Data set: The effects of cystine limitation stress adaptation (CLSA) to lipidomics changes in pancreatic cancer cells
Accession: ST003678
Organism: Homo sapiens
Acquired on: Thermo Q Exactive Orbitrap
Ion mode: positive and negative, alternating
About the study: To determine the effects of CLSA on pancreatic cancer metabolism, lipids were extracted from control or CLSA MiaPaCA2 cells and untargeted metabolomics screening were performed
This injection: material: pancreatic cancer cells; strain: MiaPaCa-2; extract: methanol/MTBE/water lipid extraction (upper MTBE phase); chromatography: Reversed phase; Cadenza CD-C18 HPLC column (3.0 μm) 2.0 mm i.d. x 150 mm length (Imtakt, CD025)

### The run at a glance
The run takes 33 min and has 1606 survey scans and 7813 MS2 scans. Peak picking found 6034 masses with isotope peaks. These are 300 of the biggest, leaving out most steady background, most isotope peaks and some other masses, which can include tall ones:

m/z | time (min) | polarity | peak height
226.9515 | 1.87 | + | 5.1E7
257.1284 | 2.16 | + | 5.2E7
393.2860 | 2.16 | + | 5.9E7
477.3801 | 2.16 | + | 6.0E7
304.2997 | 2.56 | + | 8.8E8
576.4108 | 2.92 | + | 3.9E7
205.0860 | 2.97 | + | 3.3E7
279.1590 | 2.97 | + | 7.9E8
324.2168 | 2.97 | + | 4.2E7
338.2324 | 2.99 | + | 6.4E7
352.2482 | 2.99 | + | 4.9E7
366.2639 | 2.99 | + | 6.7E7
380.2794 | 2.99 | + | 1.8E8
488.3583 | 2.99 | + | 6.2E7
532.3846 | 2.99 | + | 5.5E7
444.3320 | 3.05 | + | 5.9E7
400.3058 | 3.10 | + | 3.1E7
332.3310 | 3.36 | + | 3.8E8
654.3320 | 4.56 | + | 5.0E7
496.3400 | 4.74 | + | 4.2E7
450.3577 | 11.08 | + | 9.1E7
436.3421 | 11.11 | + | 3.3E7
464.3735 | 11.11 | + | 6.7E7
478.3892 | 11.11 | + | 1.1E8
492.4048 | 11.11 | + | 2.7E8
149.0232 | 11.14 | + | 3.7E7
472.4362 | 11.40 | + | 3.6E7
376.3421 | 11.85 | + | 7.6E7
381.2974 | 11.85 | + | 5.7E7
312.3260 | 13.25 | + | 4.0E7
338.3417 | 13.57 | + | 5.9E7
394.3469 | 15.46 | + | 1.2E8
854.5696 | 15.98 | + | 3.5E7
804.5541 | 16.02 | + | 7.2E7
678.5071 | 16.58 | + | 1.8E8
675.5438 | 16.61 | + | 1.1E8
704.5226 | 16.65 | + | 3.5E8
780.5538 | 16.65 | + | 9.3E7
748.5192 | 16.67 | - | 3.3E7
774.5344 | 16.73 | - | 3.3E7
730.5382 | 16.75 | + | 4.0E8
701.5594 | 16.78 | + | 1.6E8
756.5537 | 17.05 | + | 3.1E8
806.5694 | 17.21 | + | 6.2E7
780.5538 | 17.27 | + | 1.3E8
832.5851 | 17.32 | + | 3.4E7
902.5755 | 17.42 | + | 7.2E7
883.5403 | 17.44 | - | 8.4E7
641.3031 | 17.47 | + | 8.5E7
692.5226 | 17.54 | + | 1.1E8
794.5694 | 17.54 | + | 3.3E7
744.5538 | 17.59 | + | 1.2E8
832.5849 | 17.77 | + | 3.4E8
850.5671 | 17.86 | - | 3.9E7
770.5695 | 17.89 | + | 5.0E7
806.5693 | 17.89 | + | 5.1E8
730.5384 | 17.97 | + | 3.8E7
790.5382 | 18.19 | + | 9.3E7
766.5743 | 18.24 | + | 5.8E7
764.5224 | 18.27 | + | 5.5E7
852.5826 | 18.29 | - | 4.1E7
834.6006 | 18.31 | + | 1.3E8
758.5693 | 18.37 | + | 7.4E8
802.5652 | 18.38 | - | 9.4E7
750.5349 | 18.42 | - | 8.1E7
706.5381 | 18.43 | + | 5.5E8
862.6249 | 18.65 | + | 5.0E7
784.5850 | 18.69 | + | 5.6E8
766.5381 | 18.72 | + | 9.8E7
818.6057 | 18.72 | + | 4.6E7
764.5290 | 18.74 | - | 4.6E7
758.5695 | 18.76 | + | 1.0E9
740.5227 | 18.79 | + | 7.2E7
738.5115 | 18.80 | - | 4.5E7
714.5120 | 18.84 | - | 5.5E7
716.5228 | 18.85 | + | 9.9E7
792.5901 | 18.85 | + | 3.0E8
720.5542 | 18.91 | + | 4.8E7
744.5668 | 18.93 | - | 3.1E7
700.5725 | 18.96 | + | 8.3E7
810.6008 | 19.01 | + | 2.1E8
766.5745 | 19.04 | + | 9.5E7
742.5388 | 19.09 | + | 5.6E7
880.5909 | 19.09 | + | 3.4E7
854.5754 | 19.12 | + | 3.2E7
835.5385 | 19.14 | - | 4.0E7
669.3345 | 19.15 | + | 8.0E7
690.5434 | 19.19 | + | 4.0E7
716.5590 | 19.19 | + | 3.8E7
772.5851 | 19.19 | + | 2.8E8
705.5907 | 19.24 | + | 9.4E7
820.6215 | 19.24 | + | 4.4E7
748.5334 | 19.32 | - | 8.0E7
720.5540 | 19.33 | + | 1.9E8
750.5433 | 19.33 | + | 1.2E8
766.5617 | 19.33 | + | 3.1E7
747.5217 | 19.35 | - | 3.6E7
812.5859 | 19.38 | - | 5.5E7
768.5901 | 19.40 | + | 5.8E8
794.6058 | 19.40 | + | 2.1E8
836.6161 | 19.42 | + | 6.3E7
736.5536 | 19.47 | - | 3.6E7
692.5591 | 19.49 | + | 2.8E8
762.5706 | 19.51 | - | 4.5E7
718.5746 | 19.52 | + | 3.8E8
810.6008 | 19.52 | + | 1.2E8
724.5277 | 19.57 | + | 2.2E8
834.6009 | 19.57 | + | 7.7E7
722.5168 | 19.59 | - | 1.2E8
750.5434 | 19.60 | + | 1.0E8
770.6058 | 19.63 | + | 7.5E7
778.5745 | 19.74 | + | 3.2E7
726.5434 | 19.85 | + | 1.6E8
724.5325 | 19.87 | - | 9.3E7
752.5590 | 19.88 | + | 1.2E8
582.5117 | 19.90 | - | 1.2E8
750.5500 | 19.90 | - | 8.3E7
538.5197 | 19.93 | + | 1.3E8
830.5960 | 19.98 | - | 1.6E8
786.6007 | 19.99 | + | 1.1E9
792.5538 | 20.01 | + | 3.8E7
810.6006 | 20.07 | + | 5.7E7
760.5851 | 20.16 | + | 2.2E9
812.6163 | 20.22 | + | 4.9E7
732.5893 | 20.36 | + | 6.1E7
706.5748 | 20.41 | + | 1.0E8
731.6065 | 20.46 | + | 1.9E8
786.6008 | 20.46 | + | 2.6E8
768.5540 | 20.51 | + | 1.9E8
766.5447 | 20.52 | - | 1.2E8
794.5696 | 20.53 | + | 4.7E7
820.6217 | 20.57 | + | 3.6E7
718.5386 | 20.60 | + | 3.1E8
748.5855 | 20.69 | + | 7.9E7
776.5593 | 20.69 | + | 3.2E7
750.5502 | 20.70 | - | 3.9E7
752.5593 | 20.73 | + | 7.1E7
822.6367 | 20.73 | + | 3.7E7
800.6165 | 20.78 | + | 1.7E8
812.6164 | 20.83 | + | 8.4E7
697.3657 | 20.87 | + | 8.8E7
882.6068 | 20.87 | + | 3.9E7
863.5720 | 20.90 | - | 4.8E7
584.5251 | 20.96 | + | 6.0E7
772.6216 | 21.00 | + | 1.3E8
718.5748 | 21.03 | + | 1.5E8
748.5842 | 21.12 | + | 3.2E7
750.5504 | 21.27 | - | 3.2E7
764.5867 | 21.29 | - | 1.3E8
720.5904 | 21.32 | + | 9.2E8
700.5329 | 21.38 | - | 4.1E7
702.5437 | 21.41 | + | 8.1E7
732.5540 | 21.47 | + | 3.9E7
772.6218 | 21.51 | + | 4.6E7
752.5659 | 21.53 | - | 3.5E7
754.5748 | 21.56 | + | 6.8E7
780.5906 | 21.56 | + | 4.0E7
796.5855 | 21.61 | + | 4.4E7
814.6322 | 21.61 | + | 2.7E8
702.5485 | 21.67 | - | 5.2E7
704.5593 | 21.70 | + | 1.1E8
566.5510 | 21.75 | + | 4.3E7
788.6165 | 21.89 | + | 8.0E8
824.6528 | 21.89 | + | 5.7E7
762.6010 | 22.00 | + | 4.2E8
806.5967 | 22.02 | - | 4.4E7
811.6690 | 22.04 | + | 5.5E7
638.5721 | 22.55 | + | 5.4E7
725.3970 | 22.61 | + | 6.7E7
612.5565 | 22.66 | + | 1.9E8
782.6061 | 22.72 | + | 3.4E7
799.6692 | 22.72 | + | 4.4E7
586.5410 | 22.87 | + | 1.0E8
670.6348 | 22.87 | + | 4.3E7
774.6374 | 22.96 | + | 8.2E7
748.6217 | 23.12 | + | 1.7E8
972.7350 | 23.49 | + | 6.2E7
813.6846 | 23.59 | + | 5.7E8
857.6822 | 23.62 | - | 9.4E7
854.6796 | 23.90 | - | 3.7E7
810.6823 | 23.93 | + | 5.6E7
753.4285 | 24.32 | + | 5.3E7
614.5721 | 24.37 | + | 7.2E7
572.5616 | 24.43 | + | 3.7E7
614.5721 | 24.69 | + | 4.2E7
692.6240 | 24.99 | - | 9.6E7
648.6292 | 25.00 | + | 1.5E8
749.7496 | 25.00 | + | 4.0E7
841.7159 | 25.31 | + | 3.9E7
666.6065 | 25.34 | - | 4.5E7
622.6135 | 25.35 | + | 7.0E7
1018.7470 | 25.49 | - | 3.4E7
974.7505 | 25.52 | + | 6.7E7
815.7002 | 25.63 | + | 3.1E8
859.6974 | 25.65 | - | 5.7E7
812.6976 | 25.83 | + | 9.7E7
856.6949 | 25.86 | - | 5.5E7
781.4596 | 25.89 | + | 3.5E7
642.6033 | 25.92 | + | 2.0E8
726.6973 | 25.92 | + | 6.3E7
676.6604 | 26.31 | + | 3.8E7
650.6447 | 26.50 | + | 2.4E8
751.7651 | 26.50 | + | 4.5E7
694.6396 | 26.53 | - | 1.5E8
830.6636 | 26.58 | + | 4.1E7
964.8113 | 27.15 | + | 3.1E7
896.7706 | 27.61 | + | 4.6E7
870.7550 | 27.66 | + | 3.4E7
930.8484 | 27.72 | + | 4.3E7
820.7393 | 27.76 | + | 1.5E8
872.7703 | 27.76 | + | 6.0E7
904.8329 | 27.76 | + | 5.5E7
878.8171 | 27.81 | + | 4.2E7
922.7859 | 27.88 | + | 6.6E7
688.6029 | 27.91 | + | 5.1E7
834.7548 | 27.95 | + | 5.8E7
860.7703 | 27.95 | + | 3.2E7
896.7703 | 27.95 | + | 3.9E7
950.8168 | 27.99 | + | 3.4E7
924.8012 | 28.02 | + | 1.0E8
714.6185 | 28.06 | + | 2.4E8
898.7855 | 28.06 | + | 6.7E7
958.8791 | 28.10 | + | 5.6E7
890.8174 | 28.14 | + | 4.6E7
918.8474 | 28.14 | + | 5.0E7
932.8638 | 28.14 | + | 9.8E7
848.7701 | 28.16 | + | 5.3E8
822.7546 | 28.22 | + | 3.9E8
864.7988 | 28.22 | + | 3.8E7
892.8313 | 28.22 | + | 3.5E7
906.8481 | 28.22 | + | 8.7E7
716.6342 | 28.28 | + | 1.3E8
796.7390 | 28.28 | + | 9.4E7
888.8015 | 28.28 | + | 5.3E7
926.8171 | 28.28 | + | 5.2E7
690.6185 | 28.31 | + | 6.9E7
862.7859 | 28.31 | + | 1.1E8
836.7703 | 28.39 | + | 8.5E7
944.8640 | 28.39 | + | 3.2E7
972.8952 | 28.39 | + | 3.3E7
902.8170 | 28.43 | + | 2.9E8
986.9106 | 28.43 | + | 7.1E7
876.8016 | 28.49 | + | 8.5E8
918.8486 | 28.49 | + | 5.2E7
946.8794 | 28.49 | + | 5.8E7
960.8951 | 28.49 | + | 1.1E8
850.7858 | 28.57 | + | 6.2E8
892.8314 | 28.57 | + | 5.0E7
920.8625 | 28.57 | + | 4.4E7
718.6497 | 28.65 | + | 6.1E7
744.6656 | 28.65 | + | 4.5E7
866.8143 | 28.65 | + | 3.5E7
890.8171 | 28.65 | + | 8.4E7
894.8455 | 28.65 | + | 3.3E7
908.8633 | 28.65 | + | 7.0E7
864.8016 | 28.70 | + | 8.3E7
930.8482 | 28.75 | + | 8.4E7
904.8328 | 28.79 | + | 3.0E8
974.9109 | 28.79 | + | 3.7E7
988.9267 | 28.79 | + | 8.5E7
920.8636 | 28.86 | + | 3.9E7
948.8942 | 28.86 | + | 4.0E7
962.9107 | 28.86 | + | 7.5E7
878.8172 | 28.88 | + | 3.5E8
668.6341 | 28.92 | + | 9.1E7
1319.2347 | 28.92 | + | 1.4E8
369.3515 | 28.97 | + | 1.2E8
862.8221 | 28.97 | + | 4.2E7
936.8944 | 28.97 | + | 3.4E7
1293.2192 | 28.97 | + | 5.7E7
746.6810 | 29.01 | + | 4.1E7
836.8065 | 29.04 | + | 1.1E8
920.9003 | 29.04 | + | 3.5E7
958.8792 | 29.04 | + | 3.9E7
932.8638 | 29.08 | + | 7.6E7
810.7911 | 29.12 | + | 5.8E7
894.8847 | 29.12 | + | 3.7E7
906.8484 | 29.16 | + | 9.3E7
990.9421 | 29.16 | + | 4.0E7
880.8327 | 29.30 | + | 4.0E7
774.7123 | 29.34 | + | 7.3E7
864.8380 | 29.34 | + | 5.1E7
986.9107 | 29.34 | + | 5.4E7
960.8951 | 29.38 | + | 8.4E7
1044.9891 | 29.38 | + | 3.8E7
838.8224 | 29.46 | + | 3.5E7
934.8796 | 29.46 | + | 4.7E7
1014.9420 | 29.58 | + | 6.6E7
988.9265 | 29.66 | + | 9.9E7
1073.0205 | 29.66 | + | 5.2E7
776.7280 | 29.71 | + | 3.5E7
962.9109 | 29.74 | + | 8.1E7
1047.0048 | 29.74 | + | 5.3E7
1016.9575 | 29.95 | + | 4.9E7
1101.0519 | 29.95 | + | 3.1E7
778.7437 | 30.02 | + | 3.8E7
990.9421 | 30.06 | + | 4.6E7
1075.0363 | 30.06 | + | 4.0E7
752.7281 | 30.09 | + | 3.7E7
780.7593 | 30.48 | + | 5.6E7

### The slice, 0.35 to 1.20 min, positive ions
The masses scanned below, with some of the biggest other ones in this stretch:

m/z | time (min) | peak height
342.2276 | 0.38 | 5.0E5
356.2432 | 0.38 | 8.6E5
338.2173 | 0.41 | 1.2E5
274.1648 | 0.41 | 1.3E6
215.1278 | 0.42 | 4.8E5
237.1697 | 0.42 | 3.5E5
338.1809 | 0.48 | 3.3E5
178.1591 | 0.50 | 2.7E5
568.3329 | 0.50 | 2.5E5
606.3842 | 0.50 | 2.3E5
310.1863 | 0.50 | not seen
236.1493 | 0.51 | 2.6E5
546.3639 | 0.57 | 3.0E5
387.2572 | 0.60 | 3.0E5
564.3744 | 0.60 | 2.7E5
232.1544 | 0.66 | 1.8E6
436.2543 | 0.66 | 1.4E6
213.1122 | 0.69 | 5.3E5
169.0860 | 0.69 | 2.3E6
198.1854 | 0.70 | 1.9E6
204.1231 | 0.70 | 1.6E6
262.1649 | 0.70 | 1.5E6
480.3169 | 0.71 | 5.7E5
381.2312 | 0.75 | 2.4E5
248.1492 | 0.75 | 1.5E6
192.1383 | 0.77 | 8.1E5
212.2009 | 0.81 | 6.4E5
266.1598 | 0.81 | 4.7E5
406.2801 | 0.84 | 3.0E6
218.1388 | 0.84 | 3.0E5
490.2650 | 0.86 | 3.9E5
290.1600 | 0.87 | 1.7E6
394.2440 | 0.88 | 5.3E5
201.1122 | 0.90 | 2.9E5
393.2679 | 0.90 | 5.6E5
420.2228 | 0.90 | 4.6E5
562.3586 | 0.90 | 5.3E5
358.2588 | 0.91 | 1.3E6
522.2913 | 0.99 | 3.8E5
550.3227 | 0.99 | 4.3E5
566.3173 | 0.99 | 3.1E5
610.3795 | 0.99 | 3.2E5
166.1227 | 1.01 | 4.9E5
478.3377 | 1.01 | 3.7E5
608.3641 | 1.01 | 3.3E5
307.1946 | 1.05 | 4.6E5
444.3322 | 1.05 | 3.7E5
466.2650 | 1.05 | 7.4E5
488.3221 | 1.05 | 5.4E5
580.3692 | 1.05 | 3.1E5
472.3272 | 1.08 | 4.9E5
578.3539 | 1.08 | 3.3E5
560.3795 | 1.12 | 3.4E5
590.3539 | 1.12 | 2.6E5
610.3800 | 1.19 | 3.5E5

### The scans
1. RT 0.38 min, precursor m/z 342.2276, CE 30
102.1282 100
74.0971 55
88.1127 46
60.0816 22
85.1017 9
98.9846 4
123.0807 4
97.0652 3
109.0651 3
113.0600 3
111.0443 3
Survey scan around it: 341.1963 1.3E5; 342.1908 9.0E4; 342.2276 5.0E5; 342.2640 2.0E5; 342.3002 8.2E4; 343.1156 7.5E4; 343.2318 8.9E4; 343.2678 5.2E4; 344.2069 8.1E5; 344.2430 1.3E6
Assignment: Formula only (level 4): ion C18H32NO5+; adduct uncertain.
Peak formulas, by exact mass: 123.0807 C8H11O+; 102.1282 C6H16N+; 88.1127 C5H14N+; 85.1017 C6H13+; 74.0971 C4H12N+; 60.0816 C3H10N+

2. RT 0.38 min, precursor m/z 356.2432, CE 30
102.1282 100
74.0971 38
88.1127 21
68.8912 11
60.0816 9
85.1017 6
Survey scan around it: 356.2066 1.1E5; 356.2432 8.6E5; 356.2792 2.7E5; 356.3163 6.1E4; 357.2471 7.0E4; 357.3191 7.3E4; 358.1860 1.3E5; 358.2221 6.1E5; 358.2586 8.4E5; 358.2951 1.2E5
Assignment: Ion formula probably C19H34NO5+. Estimated probability 0.87.
Peak formulas, by exact mass: 102.1282 C6H16N+; 88.1127 C5H14N+; 85.1017 C6H13+; 74.0971 C4H12N+; 60.0816 C3H10N+
Structure candidates for C19H30O5 [M+NH4]+, most likely first: Dodecyl gallate, CCCCCCCCCCCCOC(=O)c1cc(O)c(O)c(O)c1 18%; none of these 82%

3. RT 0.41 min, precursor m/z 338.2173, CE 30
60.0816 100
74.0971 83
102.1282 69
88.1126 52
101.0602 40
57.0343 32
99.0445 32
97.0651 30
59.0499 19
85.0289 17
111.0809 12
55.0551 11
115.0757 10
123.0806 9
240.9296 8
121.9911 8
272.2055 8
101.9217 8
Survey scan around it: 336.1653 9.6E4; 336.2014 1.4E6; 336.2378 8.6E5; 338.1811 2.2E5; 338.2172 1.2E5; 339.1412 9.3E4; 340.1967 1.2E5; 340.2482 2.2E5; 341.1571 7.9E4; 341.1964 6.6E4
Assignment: Fragments with one fitting formula: 123.0806 C8H11O+, 115.0757 C6H11O2+, 111.0809 C7H11O+, 102.1282 C6H16N+, 101.0602 C5H9O2+, 99.0445 C5H7O2+, 97.0651 C6H9O+, 88.1126 C5H14N+, 85.0289 C4H5O2+, 74.0971 C4H12N+, 59.0499 C3H7O+. Often a marker: 85.0289 (the acylcarnitine marker); isomers are possible. The spectrum may be mixed.

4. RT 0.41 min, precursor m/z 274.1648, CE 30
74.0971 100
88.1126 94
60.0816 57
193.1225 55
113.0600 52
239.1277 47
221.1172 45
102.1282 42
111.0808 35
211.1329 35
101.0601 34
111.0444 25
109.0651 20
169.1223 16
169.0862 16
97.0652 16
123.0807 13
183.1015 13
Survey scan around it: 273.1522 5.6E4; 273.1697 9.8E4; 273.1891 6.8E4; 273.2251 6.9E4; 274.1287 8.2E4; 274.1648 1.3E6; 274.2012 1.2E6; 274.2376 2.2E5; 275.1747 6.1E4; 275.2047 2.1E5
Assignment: The ion is C13H24NO5+. Estimated probability 0.98.
Peak formulas, by exact mass: 239.1277 C13H19O4+; 221.1172 C13H17O3+; 211.1329 C12H19O3+; 193.1225 C12H17O2+; 183.1015 C10H15O3+; 169.1223 C10H17O2+; 169.0862 C9H13O3+; 123.0807 C8H11O+; 113.0600 C6H9O2+; 111.0808 C7H11O+; 111.0444 C6H7O2+; 109.0651 C7H9O+; 101.0601 C5H9O2+; 97.0652 C6H9O+

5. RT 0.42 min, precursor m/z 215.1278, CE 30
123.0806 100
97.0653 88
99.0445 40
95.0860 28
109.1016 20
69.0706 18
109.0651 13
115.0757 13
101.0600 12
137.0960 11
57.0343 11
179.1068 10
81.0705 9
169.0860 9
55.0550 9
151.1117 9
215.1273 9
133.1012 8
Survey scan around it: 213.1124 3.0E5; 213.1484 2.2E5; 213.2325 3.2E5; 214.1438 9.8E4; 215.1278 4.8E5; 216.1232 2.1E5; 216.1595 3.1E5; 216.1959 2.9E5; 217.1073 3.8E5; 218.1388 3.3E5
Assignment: The ion is C11H19O4+. Estimated probability 0.96.
Peak formulas, by exact mass: 215.1273 C11H19O4+ (precursor); 179.1068 C11H15O2+; 169.0860 C9H13O3+; 151.1117 C10H15O+; 137.0960 C9H13O+; 133.1012 C10H13+; 123.0806 C8H11O+; 115.0757 C6H11O2+; 109.1016 C8H13+; 109.0651 C7H9O+; 101.0600 C5H9O2+; 99.0445 C5H7O2+; 97.0653 C6H9O+; 95.0860 C7H11+; 81.0705 C6H9+; 69.0706 C5H9+; 57.0343 C3H5O+; 55.0550 C4H7+

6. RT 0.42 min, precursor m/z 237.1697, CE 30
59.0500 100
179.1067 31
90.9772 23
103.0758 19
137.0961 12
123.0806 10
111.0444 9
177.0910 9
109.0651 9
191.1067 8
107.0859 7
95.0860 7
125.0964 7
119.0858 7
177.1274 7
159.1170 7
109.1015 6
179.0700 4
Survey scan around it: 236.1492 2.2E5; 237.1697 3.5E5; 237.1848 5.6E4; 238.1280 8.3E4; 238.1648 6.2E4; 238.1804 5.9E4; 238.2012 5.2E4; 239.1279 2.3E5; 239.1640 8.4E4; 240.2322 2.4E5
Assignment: Likely formula C11H24O5 ([M+H]+, ion C11H25O5+). Estimated probability 0.97. Likely class: Organooxygen compounds.
Peak formulas, by exact mass: 137.0961 C9H13O+; 125.0964 C8H13O+; 123.0806 C8H11O+; 119.0858 C9H11+; 111.0444 C6H7O2+; 109.1015 C8H13+; 109.0651 C7H9O+; 107.0859 C8H11+; 103.0758 C5H11O2+; 95.0860 C7H11+; 59.0500 C3H7O+

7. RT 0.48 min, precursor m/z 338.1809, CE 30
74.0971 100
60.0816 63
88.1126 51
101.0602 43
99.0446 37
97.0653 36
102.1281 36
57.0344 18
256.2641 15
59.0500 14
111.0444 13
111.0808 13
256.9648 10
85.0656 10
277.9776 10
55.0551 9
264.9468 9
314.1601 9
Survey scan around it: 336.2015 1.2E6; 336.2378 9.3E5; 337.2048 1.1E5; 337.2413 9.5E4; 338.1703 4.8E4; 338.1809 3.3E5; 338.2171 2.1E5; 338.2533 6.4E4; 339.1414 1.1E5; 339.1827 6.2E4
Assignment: Ion formula probably C14H28NO8+. Estimated probability 0.63.
Peak formulas, by exact mass: 111.0808 C7H11O+; 111.0444 C6H7O2+; 101.0602 C5H9O2+; 99.0446 C5H7O2+; 97.0653 C6H9O+; 85.0656 C5H9O+; 59.0500 C3H7O+; 57.0344 C3H5O+; 55.0551 C4H7+

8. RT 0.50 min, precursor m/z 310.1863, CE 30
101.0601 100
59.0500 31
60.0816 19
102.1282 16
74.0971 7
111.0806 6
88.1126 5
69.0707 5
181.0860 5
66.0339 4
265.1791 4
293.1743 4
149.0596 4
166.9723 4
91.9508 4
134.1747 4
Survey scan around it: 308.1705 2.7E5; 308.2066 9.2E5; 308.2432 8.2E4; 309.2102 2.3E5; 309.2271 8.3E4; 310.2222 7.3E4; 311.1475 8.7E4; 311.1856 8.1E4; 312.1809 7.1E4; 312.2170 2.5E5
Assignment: Fragments with one fitting formula: 102.1282 C6H16N+, 101.0601 C5H9O2+, 88.1126 C5H14N+, 74.0971 C4H12N+.

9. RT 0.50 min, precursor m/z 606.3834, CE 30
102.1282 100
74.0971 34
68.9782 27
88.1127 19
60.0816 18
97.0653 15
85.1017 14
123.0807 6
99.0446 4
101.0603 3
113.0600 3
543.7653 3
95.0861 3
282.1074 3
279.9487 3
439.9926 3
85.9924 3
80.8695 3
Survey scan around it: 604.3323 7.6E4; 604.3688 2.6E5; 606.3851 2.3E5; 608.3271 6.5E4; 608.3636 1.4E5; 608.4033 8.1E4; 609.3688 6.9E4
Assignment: Fragments with one fitting formula: 123.0807 C8H11O+, 102.1282 C6H16N+, 97.0653 C6H9O+, 88.1127 C5H14N+, 85.1017 C6H13+, 74.0971 C4H12N+.

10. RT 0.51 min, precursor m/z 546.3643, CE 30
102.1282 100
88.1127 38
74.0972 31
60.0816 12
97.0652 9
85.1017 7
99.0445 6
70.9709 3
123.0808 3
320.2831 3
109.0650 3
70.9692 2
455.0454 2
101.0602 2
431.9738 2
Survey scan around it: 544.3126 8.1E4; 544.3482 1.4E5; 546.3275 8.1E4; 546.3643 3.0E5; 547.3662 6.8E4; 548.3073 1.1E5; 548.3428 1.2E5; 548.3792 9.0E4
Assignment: Ranked ion formulas (unconfirmed): C28H52NO9+, score 0.76. If C28H52NO9+: assigned product ions: 99.0445 C5H7O2+, 97.0652 C6H9O+, 85.1017 C6H13+.

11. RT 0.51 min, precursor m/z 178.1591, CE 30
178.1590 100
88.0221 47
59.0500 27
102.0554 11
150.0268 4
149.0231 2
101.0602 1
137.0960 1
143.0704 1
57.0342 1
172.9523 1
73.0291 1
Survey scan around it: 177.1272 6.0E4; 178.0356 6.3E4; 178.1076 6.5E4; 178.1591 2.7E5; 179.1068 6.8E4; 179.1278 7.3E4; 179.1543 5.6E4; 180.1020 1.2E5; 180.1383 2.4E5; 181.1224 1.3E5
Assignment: Ion formula probably C12H20N+. The call may need more than this one scan.

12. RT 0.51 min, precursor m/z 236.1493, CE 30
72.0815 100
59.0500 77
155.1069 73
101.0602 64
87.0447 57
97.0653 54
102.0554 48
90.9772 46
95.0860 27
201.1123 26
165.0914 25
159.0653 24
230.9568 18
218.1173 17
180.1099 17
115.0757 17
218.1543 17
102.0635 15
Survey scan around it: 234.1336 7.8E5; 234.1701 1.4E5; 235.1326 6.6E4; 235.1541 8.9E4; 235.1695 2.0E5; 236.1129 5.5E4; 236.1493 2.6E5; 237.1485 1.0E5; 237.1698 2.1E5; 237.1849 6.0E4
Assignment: The ion is C10H22NO5+. Estimated probability 0.92.
Peak formulas, by exact mass: 201.1123 C10H17O4+; 165.0914 C10H13O2+; 159.0653 C7H11O4+; 155.1069 C9H15O2+; 115.0757 C6H11O2+; 101.0602 C5H9O2+; 97.0653 C6H9O+; 95.0860 C7H11+; 87.0447 C4H7O2+; 59.0500 C3H7O+

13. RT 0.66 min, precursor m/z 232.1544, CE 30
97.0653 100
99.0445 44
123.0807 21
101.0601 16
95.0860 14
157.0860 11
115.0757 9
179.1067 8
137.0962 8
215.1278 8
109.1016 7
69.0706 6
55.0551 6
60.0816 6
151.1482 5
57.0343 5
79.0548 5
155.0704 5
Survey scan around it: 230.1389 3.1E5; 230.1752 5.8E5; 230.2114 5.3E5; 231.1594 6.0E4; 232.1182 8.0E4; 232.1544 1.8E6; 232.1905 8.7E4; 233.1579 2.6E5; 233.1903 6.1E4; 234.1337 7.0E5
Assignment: The ion is C11H22NO4+. Estimated probability 1.00.
Peak formulas, by exact mass: 215.1278 C11H19O4+; 179.1067 C11H15O2+; 157.0860 C8H13O3+; 155.0704 C8H11O3+; 137.0962 C9H13O+; 123.0807 C8H11O+; 115.0757 C6H11O2+; 109.1016 C8H13+; 101.0601 C5H9O2+; 99.0445 C5H7O2+; 97.0653 C6H9O+; 95.0860 C7H11+; 79.0548 C6H7+; 69.0706 C5H9+; 57.0343 C3H5O+; 55.0551 C4H7+

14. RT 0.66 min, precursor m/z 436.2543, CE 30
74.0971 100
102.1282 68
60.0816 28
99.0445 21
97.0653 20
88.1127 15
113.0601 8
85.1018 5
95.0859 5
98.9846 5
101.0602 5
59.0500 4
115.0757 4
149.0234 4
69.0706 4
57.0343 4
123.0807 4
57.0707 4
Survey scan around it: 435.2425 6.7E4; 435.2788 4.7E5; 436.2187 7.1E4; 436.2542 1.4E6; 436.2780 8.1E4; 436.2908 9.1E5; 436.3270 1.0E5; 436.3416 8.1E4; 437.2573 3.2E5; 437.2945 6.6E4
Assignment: Ion formula probably C20H38NO9+. The call may need more than this one scan. Estimated probability 0.66.
Peak formulas, by exact mass: 149.0234 C8H5O3+; 115.0757 C6H11O2+; 113.0601 C6H9O2+; 101.0602 C5H9O2+; 99.0445 C5H7O2+; 97.0653 C6H9O+; 95.0859 C7H11+; 85.1018 C6H13+; 69.0706 C5H9+; 59.0500 C3H7O+

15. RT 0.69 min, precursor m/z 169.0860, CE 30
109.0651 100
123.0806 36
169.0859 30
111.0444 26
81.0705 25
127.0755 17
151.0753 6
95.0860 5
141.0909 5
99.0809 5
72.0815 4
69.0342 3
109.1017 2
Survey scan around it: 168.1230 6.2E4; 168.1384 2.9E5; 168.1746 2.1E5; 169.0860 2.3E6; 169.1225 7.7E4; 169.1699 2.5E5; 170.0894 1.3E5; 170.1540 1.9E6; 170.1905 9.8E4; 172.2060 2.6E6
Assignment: The ion is C9H13O3+. Estimated probability 1.00.
Peak formulas, by exact mass: 169.0859 C9H13O3+ (precursor); 151.0753 C9H11O2+; 141.0909 C8H13O2+; 127.0755 C7H11O2+; 123.0806 C8H11O+; 111.0444 C6H7O2+; 109.0651 C7H9O+; 99.0809 C6H11O+; 95.0860 C7H11+; 81.0705 C6H9+

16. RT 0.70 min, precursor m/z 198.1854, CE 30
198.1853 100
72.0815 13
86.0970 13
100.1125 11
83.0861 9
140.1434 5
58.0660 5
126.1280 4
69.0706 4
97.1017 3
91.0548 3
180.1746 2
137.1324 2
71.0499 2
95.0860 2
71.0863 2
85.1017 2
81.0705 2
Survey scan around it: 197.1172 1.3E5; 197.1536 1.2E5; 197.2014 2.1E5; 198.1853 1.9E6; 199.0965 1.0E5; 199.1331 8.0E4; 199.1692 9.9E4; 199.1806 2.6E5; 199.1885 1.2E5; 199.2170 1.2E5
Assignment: The ion is C12H24NO+. Estimated probability 1.00.
Peak formulas, by exact mass: 198.1853 C12H24NO+ (precursor); 180.1746 C12H22N+; 140.1434 C9H18N+; 137.1324 C10H17+; 126.1280 C8H16N+; 100.1125 C6H14N+; 97.1017 C7H13+; 95.0860 C7H11+; 91.0548 C7H7+; 86.0970 C5H12N+; 85.1017 C6H13+; 83.0861 C6H11+; 81.0705 C6H9+; 72.0815 C4H10N+; 71.0863 C5H11+; 71.0499 C4H7O+; 69.0706 C5H9+; 58.0660 C3H8N+

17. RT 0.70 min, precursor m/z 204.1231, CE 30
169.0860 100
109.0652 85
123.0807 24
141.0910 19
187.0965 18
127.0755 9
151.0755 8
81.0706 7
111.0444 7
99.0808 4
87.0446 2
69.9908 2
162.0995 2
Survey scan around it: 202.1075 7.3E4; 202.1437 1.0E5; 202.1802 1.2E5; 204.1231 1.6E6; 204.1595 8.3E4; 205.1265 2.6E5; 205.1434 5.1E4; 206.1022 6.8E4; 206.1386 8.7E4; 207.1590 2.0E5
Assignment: The ion is C9H18NO4+. Estimated probability 1.00. Likely class: Lactones.
Peak formulas, by exact mass: 187.0965 C9H15O4+; 169.0860 C9H13O3+; 151.0755 C9H11O2+; 141.0910 C8H13O2+; 127.0755 C7H11O2+; 123.0807 C8H11O+; 111.0444 C6H7O2+; 109.0652 C7H9O+; 81.0706 C6H9+

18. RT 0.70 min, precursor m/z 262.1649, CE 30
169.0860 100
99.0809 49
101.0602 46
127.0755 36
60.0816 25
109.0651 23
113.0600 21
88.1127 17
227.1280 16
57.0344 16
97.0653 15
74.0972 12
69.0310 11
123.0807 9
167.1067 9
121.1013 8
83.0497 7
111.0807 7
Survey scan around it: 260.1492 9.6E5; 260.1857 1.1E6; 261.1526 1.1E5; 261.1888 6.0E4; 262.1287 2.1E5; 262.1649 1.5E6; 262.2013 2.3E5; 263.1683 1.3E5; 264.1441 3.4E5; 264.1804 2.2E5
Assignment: The ion is C12H24NO5+. Estimated probability 0.96.
Peak formulas, by exact mass: 227.1280 C12H19O4+; 169.0860 C9H13O3+; 167.1067 C10H15O2+; 127.0755 C7H11O2+; 123.0807 C8H11O+; 121.1013 C9H13+; 113.0600 C6H9O2+; 111.0807 C7H11O+; 109.0651 C7H9O+; 101.0602 C5H9O2+; 99.0809 C6H11O+; 97.0653 C6H9O+; 83.0497 C5H7O+; 57.0344 C3H5O+

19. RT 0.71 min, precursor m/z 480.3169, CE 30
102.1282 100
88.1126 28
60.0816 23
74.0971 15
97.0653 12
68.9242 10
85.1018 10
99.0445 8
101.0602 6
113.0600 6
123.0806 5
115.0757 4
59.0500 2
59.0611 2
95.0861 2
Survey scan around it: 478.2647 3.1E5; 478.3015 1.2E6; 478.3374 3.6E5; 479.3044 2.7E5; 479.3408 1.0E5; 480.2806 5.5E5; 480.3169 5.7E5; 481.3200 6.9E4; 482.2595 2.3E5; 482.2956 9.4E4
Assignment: Ranked ion formulas (unconfirmed): C23H46NO9+, score 0.75. If C23H46NO9+: fragment formulas: 123.0806 C8H11O+, 115.0757 C6H11O2+, 113.0600 C6H9O2+, 101.0602 C5H9O2+, 99.0445 C5H7O2+, 97.0653 C6H9O+, 85.1018 C6H13+.

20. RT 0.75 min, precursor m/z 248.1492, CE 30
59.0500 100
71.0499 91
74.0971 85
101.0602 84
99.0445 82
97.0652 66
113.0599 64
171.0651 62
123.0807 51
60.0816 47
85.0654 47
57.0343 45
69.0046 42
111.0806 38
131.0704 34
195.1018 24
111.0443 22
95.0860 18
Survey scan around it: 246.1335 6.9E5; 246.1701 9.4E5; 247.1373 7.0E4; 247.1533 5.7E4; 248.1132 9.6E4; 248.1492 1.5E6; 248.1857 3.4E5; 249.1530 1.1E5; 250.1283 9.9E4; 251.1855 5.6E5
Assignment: Ion formula probably C11H22NO5+. Estimated probability 0.87.
Peak formulas, by exact mass: 195.1018 C11H15O3+; 171.0651 C8H11O4+; 131.0704 C6H11O3+; 123.0807 C8H11O+; 113.0599 C6H9O2+; 111.0806 C7H11O+; 111.0443 C6H7O2+; 101.0602 C5H9O2+; 99.0445 C5H7O2+; 97.0652 C6H9O+; 95.0860 C7H11+; 85.0654 C5H9O+; 71.0499 C4H7O+; 59.0500 C3H7O+; 57.0343 C3H5O+

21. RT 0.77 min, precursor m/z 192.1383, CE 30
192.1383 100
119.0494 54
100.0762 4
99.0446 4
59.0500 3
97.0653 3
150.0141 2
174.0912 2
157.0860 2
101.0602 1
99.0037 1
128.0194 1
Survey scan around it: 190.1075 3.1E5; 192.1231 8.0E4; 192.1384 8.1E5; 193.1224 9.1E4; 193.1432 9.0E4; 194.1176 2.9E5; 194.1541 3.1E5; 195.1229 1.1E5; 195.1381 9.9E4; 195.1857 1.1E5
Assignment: The ion is C12H18NO+. Estimated probability 1.00. Likely class: Benzene and substituted derivatives.
Peak formulas, by exact mass: 192.1383 C12H18NO+ (precursor); 119.0494 C8H7O+; 100.0762 C5H10NO+; 97.0653 C6H9O+; 59.0500 C3H7O+

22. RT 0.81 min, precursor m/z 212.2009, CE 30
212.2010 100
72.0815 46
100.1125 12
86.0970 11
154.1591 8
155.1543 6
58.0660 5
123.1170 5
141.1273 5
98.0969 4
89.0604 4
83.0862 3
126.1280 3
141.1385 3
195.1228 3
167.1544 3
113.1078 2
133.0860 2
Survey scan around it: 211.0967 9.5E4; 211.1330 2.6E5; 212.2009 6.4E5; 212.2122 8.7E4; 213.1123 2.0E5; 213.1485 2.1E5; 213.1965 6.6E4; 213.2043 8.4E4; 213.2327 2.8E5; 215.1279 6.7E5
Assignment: The ion is C13H26NO+. Estimated probability 0.99.
Peak formulas, by exact mass: 212.2010 C13H26NO+ (precursor); 154.1591 C10H20N+; 141.1273 C9H17O+; 126.1280 C8H16N+; 123.1170 C9H15+; 100.1125 C6H14N+; 98.0969 C6H12N+; 86.0970 C5H12N+; 83.0862 C6H11+; 72.0815 C4H10N+; 58.0660 C3H8N+

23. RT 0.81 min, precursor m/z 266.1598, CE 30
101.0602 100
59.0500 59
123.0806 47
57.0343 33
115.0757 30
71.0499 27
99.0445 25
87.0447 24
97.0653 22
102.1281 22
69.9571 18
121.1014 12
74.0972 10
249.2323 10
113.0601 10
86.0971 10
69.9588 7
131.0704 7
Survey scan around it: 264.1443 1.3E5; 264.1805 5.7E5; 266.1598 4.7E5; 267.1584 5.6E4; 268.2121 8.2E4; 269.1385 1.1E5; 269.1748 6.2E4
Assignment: The ion is C11H24NO6+. Estimated probability 0.94.
Peak formulas, by exact mass: 131.0704 C6H11O3+; 123.0806 C8H11O+; 121.1014 C9H13+; 115.0757 C6H11O2+; 113.0601 C6H9O2+; 101.0602 C5H9O2+; 99.0445 C5H7O2+; 97.0653 C6H9O+; 87.0447 C4H7O2+; 71.0499 C4H7O+; 59.0500 C3H7O+; 57.0343 C3H5O+

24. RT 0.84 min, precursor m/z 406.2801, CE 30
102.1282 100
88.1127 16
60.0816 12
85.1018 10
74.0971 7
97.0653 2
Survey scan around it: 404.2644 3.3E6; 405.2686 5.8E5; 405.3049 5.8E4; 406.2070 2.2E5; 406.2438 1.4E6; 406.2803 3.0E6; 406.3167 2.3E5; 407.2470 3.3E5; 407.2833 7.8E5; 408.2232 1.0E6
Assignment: Ion formula probably C20H40NO7+. Another ion of the same compound would help confirm this. Estimated probability 0.73.
Peak formulas, by exact mass: 102.1282 C6H16N+; 88.1127 C5H14N+; 85.1018 C6H13+; 74.0971 C4H12N+; 60.0816 C3H10N+

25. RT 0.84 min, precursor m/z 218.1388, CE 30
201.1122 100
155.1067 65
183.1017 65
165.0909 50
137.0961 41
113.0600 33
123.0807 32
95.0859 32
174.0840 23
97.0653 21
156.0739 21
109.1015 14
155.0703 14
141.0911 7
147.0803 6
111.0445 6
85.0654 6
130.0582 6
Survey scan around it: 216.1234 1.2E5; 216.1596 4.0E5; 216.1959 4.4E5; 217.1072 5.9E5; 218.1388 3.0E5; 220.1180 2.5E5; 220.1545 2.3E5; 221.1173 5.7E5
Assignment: The ion is C10H20NO4+. Estimated probability 1.00.
Peak formulas, by exact mass: 201.1122 C10H17O4+; 183.1017 C10H15O3+; 165.0909 C10H13O2+; 155.1067 C9H15O2+; 155.0703 C8H11O3+; 147.0803 C10H11O+; 141.0911 C8H13O2+; 137.0961 C9H13O+; 123.0807 C8H11O+; 113.0600 C6H9O2+; 111.0445 C6H7O2+; 109.1015 C8H13+; 97.0653 C6H9O+; 95.0859 C7H11+; 85.0654 C5H9O+

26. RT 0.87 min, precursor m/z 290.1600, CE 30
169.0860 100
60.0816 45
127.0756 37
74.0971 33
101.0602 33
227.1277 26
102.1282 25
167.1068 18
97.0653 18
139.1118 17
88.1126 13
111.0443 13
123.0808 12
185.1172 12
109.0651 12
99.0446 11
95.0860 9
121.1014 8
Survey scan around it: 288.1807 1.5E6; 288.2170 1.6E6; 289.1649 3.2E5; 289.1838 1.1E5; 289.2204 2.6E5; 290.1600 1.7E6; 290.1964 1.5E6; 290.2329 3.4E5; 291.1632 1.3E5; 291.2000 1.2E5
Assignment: The ion is C13H24NO6+. Estimated probability 0.95.
Peak formulas, by exact mass: 227.1277 C12H19O4+; 185.1172 C10H17O3+; 169.0860 C9H13O3+; 167.1068 C10H15O2+; 139.1118 C9H15O+; 127.0756 C7H11O2+; 123.0808 C8H11O+; 121.1014 C9H13+; 111.0443 C6H7O2+; 109.0651 C7H9O+; 101.0602 C5H9O2+; 99.0446 C5H7O2+; 97.0653 C6H9O+; 95.0860 C7H11+

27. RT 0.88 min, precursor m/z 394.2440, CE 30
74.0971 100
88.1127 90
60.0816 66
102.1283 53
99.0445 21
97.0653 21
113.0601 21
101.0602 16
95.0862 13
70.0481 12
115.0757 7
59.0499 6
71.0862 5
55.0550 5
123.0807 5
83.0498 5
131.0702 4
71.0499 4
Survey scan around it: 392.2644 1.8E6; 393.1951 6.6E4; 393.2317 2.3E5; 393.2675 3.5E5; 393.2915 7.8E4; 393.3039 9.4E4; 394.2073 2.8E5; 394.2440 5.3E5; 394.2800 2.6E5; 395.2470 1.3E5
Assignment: The ion is C18H36NO8+. Estimated probability 0.94.
Peak formulas, by exact mass: 131.0702 C6H11O3+; 123.0807 C8H11O+; 115.0757 C6H11O2+; 113.0601 C6H9O2+; 101.0602 C5H9O2+; 99.0445 C5H7O2+; 97.0653 C6H9O+; 95.0862 C7H11+; 83.0498 C5H7O+; 71.0862 C5H11+; 59.0499 C3H7O+; 55.0550 C4H7+

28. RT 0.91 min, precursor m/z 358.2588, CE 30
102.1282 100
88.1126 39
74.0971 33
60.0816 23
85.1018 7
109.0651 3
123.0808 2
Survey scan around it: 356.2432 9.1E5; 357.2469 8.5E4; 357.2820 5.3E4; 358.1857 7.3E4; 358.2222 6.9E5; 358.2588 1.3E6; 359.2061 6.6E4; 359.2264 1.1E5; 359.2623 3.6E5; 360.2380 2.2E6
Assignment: Ion formula probably C19H36NO5+. Estimated probability 0.79.
Peak formulas, by exact mass: 102.1282 C6H16N+; 88.1126 C5H14N+; 85.1018 C6H13+; 74.0971 C4H12N+; 60.0816 C3H10N+

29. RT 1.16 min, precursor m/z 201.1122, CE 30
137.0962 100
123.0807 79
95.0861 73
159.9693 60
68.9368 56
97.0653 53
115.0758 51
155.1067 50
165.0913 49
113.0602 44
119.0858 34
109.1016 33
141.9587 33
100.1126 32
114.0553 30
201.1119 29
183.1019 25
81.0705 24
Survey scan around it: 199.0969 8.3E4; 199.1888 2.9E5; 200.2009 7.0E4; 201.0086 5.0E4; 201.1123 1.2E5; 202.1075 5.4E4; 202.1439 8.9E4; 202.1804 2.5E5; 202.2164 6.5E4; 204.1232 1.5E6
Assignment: Neutral losses: H2O to 183.1019, 2 H2O to 165.0913, CH2O2 to 155.1067, CH2O2 + H2O to 137.0962. Fragments with one fitting formula: 155.1067 C9H15O2+, 137.0962 C9H13O+, 123.0807 C8H11O+, 115.0758 C6H11O2+, 113.0602 C6H9O2+, 109.1016 C8H13+, 97.0653 C6H9O+, 95.0861 C7H11+, 81.0705 C6H9+.

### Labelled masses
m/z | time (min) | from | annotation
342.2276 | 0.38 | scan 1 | C18H32NO5+
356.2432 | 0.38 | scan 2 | tentatively C19H34NO5+
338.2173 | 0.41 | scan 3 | no label
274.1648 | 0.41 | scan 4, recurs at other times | C13H24NO5+ (perhaps background, or a peak's tail)
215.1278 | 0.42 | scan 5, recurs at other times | C11H19O4+ (perhaps background, or a peak's tail)
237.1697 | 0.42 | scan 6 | probably C11H24O5 [M+H]+
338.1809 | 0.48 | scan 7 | tentatively C14H28NO8+
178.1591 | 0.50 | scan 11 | tentatively C12H20N+
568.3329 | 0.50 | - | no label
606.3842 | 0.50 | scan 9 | no label
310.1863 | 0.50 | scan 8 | no label
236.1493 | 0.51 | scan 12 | C10H22NO5+
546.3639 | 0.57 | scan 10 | no label
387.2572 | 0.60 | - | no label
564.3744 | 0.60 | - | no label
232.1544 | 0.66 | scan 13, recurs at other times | C11H22NO4+ (perhaps background, or a peak's tail)
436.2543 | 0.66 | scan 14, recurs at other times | tentatively C20H38NO9+ (perhaps background, or a peak's tail)
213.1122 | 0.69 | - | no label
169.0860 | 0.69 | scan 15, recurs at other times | C9H13O3+ (perhaps background, or a peak's tail)
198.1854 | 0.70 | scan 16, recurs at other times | C12H24NO+ (perhaps background, or a peak's tail)
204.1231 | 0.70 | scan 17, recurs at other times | C9H18NO4+ (perhaps background, or a peak's tail)
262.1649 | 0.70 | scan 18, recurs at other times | C12H24NO5+ (perhaps background, or a peak's tail)
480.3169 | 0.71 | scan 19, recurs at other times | no label (perhaps background, or a peak's tail)
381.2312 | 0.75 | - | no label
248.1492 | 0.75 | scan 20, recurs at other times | tentatively C11H22NO5+ (perhaps background, or a peak's tail)
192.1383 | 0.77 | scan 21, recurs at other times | C12H18NO+ (perhaps background, or a peak's tail)
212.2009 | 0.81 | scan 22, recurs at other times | C13H26NO+ (perhaps background, or a peak's tail)
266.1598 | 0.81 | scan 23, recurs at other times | C11H24NO6+ (perhaps background, or a peak's tail)
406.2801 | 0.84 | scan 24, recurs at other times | tentatively C20H40NO7+ (perhaps background, or a peak's tail)
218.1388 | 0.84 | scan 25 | C10H20NO4+
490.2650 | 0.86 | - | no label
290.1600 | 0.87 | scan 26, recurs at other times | C13H24NO6+ (perhaps background, or a peak's tail)
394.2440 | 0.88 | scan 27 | C18H36NO8+
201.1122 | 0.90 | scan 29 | no label
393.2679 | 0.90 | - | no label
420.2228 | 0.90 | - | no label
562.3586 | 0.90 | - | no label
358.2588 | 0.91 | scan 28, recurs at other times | tentatively C19H36NO5+ (perhaps background, or a peak's tail)
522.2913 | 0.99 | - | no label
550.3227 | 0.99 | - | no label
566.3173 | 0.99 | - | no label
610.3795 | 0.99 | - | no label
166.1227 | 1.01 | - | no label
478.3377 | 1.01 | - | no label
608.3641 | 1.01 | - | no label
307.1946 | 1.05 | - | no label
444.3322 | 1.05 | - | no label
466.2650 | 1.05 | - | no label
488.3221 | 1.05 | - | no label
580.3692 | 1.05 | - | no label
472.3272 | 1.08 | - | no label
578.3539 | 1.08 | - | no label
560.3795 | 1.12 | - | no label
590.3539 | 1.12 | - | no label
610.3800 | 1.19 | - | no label